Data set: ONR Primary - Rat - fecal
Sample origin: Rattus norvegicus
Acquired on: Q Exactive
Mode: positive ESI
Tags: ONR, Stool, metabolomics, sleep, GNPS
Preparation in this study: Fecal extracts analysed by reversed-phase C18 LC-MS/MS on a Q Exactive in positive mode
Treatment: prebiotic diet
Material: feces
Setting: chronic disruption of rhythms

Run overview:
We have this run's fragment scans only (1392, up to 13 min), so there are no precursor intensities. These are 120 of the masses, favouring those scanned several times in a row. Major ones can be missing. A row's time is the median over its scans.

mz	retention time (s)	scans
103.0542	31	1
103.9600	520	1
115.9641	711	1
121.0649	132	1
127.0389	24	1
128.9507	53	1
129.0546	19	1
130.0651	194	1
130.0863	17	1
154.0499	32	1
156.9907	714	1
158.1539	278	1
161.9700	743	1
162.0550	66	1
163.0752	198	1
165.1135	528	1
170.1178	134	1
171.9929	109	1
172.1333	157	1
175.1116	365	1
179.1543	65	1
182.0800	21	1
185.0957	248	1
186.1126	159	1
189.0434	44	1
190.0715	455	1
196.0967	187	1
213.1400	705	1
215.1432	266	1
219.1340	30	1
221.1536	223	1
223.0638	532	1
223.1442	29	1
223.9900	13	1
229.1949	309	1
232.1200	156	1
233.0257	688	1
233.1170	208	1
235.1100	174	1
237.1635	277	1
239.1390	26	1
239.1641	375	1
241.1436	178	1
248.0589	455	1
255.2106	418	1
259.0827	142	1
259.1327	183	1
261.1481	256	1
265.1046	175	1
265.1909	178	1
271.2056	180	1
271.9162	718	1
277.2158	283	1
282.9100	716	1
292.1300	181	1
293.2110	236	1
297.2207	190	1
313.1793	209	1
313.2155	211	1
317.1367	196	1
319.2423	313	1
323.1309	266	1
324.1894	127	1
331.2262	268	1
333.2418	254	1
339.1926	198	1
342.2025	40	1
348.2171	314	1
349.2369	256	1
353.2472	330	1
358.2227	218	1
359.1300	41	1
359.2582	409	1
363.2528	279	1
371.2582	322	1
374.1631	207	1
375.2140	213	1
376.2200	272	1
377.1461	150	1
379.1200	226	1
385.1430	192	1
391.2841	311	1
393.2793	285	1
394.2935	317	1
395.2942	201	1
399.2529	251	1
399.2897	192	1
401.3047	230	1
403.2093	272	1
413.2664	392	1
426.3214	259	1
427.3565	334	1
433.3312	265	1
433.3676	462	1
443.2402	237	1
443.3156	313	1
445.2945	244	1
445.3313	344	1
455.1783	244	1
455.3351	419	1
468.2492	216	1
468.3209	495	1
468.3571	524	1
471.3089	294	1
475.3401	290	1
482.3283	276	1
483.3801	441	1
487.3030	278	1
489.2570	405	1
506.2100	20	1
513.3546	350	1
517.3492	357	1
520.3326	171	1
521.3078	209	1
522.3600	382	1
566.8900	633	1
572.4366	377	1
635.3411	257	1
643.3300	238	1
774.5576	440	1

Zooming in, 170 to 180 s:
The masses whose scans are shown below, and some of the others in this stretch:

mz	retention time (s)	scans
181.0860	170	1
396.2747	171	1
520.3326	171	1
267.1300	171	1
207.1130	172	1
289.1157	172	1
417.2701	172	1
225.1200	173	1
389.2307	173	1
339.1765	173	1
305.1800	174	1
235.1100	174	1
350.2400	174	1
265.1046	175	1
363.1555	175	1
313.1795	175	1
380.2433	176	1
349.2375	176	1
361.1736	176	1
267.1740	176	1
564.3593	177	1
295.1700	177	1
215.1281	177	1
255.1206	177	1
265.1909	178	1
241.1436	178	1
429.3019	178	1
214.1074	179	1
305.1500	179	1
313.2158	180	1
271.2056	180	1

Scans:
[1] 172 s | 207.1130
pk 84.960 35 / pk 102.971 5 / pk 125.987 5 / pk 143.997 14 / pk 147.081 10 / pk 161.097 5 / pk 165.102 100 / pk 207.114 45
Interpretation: Reads as calcium adduct ion (CaC5H19N4O2+). Estimated probability 0.59.

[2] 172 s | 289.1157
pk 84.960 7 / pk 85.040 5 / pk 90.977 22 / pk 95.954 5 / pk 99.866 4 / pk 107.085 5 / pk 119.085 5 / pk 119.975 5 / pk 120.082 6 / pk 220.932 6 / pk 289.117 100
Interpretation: Composition C13H18N2NaO4+; not identified further. Another ion of the same compound would help confirm this.

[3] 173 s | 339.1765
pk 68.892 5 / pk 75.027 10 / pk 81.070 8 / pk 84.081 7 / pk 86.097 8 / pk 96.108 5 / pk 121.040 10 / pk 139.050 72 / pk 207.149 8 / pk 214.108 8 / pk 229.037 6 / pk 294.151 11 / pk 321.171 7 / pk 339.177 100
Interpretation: Small ions: 139.050 C6H7N2O2+, 86.097 C5H12N+, 84.081 C5H10N+, 81.070 C6H9+. No formula scored well. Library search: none.

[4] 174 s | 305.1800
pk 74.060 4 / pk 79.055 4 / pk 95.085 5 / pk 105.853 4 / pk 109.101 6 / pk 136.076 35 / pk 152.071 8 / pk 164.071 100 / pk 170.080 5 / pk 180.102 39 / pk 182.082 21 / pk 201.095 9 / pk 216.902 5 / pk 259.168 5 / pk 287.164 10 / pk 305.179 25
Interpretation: Small ions: 109.101 C8H13+, 95.085 C7H11+. No formula scored well. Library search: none.

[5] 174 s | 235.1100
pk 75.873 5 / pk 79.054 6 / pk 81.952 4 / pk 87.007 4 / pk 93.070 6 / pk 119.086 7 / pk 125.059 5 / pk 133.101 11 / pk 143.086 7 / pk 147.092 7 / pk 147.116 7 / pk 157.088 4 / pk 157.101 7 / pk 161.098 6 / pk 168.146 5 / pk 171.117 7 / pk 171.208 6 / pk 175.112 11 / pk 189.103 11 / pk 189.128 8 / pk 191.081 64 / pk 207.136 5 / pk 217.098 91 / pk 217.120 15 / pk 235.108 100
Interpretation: Likely formula C12H14N2O3 ([M+H]+, ion C12H15N2O3+). Estimated probability 0.81.
Peak assignments:
  79.054 = C6H7+
  87.007 = C3H3O3+
  93.070 = C7H9+
  119.086 = C9H11+
  125.059 = C7H9O2+
  133.101 = C10H13+
  143.086 = C11H11+ (loss of CH4N2O3)
  147.092 = C9H11N2+ (loss of C3H4O3)
  147.116 = C11H15+ (loss of CN2O3)
  189.103 = C11H13N2O+ (loss of CH2O2)
  191.081 = C10H11N2O2+ (loss of C2H4O)
  217.098 = C12H13N2O2+ (loss of H2O)
  235.108 = C12H15N2O3+ (precursor)

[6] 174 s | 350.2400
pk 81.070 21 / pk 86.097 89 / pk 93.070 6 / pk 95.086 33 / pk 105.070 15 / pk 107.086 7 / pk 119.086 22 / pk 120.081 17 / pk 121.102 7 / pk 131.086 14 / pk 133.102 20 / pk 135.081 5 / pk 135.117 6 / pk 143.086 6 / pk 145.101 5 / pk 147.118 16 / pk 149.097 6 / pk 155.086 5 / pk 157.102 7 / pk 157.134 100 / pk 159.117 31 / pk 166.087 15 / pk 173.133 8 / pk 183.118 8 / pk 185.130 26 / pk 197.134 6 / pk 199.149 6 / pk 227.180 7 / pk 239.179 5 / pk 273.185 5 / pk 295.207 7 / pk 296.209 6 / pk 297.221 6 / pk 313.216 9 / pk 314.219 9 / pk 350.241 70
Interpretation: Small ions: 157.134 C8H17N2O+, 149.097 C10H13O+, 147.118 C11H15+, 145.101 C11H13+, 143.086 C11H11+, 135.117 C10H15+, 135.081 C9H11O+, 133.102 C10H13+, 131.086 C10H11+, 121.102 C9H13+, 120.081 C8H10N+, 119.086 C9H11+, 107.086 C8H11+, 105.070 C8H9+, 95.086 C7H11+, 93.070 C7H9+, 86.097 C5H12N+, 81.070 C6H9+. Possible markers: 120.081 (phenylalanine immonium), 86.097 (leucine or isoleucine immonium). Candidate ion formulas, none certain: C14H32N5O5+ 0.23. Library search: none.

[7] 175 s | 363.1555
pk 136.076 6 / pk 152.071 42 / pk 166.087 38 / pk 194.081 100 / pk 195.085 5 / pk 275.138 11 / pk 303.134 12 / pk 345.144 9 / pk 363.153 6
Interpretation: Best ion formula, uncertain: C18H23N2O6+. Estimated probability 0.50.
Peak assignments:
  136.076 = C8H10NO+
  152.071 = C8H10NO2+
  166.087 = C9H12NO2+
  194.081 = C10H12NO3+
  303.134 = C16H19N2O4+ (loss of C2H4O2)
  345.144 = C18H21N2O5+ (loss of H2O)
  363.153 = C18H23N2O6+ (precursor)

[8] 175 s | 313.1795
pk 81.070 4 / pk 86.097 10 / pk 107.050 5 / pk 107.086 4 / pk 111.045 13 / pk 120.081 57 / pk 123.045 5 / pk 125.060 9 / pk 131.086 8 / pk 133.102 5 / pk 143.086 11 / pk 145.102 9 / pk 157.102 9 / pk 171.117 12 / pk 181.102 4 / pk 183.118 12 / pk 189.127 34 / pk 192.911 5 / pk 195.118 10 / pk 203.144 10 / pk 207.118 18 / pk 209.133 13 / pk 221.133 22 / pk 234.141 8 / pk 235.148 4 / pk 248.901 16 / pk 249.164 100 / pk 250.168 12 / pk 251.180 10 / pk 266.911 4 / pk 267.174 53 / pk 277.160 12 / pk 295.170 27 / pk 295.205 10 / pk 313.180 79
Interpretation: Losses from the precursor: H2O to 295.170, 2 H2O to 277.160, CH2O2 to 267.174, CH2O2 + H2O to 249.164. Small ions: 171.117 C13H15+, 157.102 C12H13+, 145.102 C11H13+, 143.086 C11H11+, 131.086 C10H11+, 125.060 C7H9O2+, 120.081 C8H10N+, 111.045 C6H7O2+, 107.050 C7H7O+, 86.097 C5H12N+. Possible markers: 120.081 (phenylalanine immonium). No formula scored well. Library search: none.

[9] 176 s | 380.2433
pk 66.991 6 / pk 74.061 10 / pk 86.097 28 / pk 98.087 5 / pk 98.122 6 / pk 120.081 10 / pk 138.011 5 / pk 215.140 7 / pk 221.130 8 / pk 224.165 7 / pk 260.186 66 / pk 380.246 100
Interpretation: Best ion formula, uncertain: C21H34NO5+. Estimated probability 0.65.
Ranked candidates for C21H33NO5 [M+H]+:
  Cc1ccc(C(C)C)c(OCC(=O)OCCCN(C)C)c1C(=O)OC(C)C, p=0.11
  none of these, p=0.89
Peak assignments:
  74.061 = C3H8NO+
  86.097 = C5H12N+
  120.081 = C8H10N+
  224.165 = C13H22NO2+
  260.186 = C13H26NO4+
  380.246 = C21H34NO5+ (precursor)

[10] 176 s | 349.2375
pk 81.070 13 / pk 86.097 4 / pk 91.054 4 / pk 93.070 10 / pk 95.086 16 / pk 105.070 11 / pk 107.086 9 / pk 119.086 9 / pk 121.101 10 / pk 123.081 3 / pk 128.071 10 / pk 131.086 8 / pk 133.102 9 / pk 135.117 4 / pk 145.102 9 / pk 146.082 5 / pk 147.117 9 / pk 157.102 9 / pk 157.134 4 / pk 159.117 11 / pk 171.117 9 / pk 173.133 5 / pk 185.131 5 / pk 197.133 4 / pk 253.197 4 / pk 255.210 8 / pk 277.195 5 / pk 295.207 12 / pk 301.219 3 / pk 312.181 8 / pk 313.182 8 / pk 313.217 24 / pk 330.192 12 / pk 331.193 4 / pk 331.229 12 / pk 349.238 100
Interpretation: Losses from the precursor: H2O to 331.229, 2 H2O to 313.217, 3 H2O to 295.207. Small ions: 173.133 C13H17+, 171.117 C13H15+, 159.117 C12H15+, 157.134 C8H17N2O+, 157.102 C12H13+, 147.117 C11H15+, 146.082 C6H12NO3+, 145.102 C11H13+, 135.117 C10H15+, 133.102 C10H13+, 131.086 C10H11+, 128.071 C6H10NO2+, 123.081 C8H11O+, 121.101 C9H13+, 119.086 C9H11+, 107.086 C8H11+, 105.070 C8H9+, 95.086 C7H11+, 93.070 C7H9+, 91.054 C7H7+, 86.097 C5H12N+, 81.070 C6H9+. Possible markers: 91.054 (benzyl or tropylium), 86.097 (leucine or isoleucine immonium). No formula scored well. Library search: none.

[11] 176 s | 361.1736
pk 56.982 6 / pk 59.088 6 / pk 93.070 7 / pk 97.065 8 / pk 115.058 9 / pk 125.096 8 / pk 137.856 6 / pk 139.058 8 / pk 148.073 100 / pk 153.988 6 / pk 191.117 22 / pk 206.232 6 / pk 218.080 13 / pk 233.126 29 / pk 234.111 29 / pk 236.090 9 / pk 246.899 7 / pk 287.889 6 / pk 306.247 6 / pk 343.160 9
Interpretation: Small ions: 125.096 C8H13O+, 97.065 C6H9O+, 93.070 C7H9+. Candidate ion formulas, none certain: C17H26N2NaO5+ 0.35. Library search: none.

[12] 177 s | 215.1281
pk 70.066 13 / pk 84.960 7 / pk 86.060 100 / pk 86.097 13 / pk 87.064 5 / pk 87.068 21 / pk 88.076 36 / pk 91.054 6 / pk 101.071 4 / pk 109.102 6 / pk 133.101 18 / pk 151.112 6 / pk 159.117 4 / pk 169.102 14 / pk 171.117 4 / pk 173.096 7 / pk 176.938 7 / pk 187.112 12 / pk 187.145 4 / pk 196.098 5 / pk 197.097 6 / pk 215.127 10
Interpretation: Small ions: 151.112 C10H15O+, 109.102 C8H13+, 86.097 C5H12N+, 70.066 C4H8N+. No formula scored well. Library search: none.

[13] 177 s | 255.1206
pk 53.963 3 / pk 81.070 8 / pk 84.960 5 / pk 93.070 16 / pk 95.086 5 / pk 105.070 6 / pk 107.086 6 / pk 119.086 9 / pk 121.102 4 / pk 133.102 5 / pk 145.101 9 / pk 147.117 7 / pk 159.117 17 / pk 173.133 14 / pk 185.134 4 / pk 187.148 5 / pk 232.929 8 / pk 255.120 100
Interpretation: Likely inorganic or metal-containing ion. A better scan would help confirm this. Estimated probability 0.78.

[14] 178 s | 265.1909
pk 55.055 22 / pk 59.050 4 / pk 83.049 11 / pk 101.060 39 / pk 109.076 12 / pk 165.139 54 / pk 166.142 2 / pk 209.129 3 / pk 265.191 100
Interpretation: Best ion formula, uncertain: C15H25N2O2+. Estimated probability 0.63.
Peak assignments:
  55.055 = C4H7+
  59.050 = C3H7O+
  83.049 = C5H7O+
  101.060 = C5H9O2+
  109.076 = C6H9N2+
  165.139 = C10H17N2+
  209.129 = C11H17N2O2+ (loss of C4H8)
  265.191 = C15H25N2O2+ (precursor)

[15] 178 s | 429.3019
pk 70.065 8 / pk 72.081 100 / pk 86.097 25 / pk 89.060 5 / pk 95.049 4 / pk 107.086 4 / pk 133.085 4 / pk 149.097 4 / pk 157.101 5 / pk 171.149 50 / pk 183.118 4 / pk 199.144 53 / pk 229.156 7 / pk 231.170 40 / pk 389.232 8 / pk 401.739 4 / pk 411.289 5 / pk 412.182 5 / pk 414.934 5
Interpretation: Small ions: 89.060 C4H9O2+, 86.097 C5H12N+, 72.081 C4H10N+, 70.065 C4H8N+. Possible markers: 86.097 (leucine or isoleucine immonium). No formula scored well. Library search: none.

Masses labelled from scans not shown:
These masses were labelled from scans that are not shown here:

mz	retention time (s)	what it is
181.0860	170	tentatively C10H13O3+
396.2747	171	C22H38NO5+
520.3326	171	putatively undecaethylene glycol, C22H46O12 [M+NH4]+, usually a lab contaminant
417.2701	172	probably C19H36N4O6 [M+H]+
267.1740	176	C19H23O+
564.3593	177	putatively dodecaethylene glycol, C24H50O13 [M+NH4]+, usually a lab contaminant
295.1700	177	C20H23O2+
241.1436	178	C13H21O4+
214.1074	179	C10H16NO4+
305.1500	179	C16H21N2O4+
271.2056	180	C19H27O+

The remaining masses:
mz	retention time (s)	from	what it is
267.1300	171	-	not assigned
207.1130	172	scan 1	probably a calcium adduct ion
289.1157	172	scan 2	probably C13H18N2NaO4+
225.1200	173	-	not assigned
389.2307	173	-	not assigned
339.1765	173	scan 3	not assigned
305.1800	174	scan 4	not assigned
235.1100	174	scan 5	probably C12H14N2O3 [M+H]+
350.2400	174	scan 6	not assigned
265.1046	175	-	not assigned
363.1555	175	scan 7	tentatively C18H23N2O6+
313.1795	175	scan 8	not assigned
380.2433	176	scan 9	tentatively C21H34NO5+
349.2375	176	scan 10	not assigned
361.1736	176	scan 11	not assigned
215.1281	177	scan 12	not assigned
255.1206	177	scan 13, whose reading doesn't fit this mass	not assigned
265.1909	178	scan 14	tentatively C15H25N2O2+
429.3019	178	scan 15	not assigned
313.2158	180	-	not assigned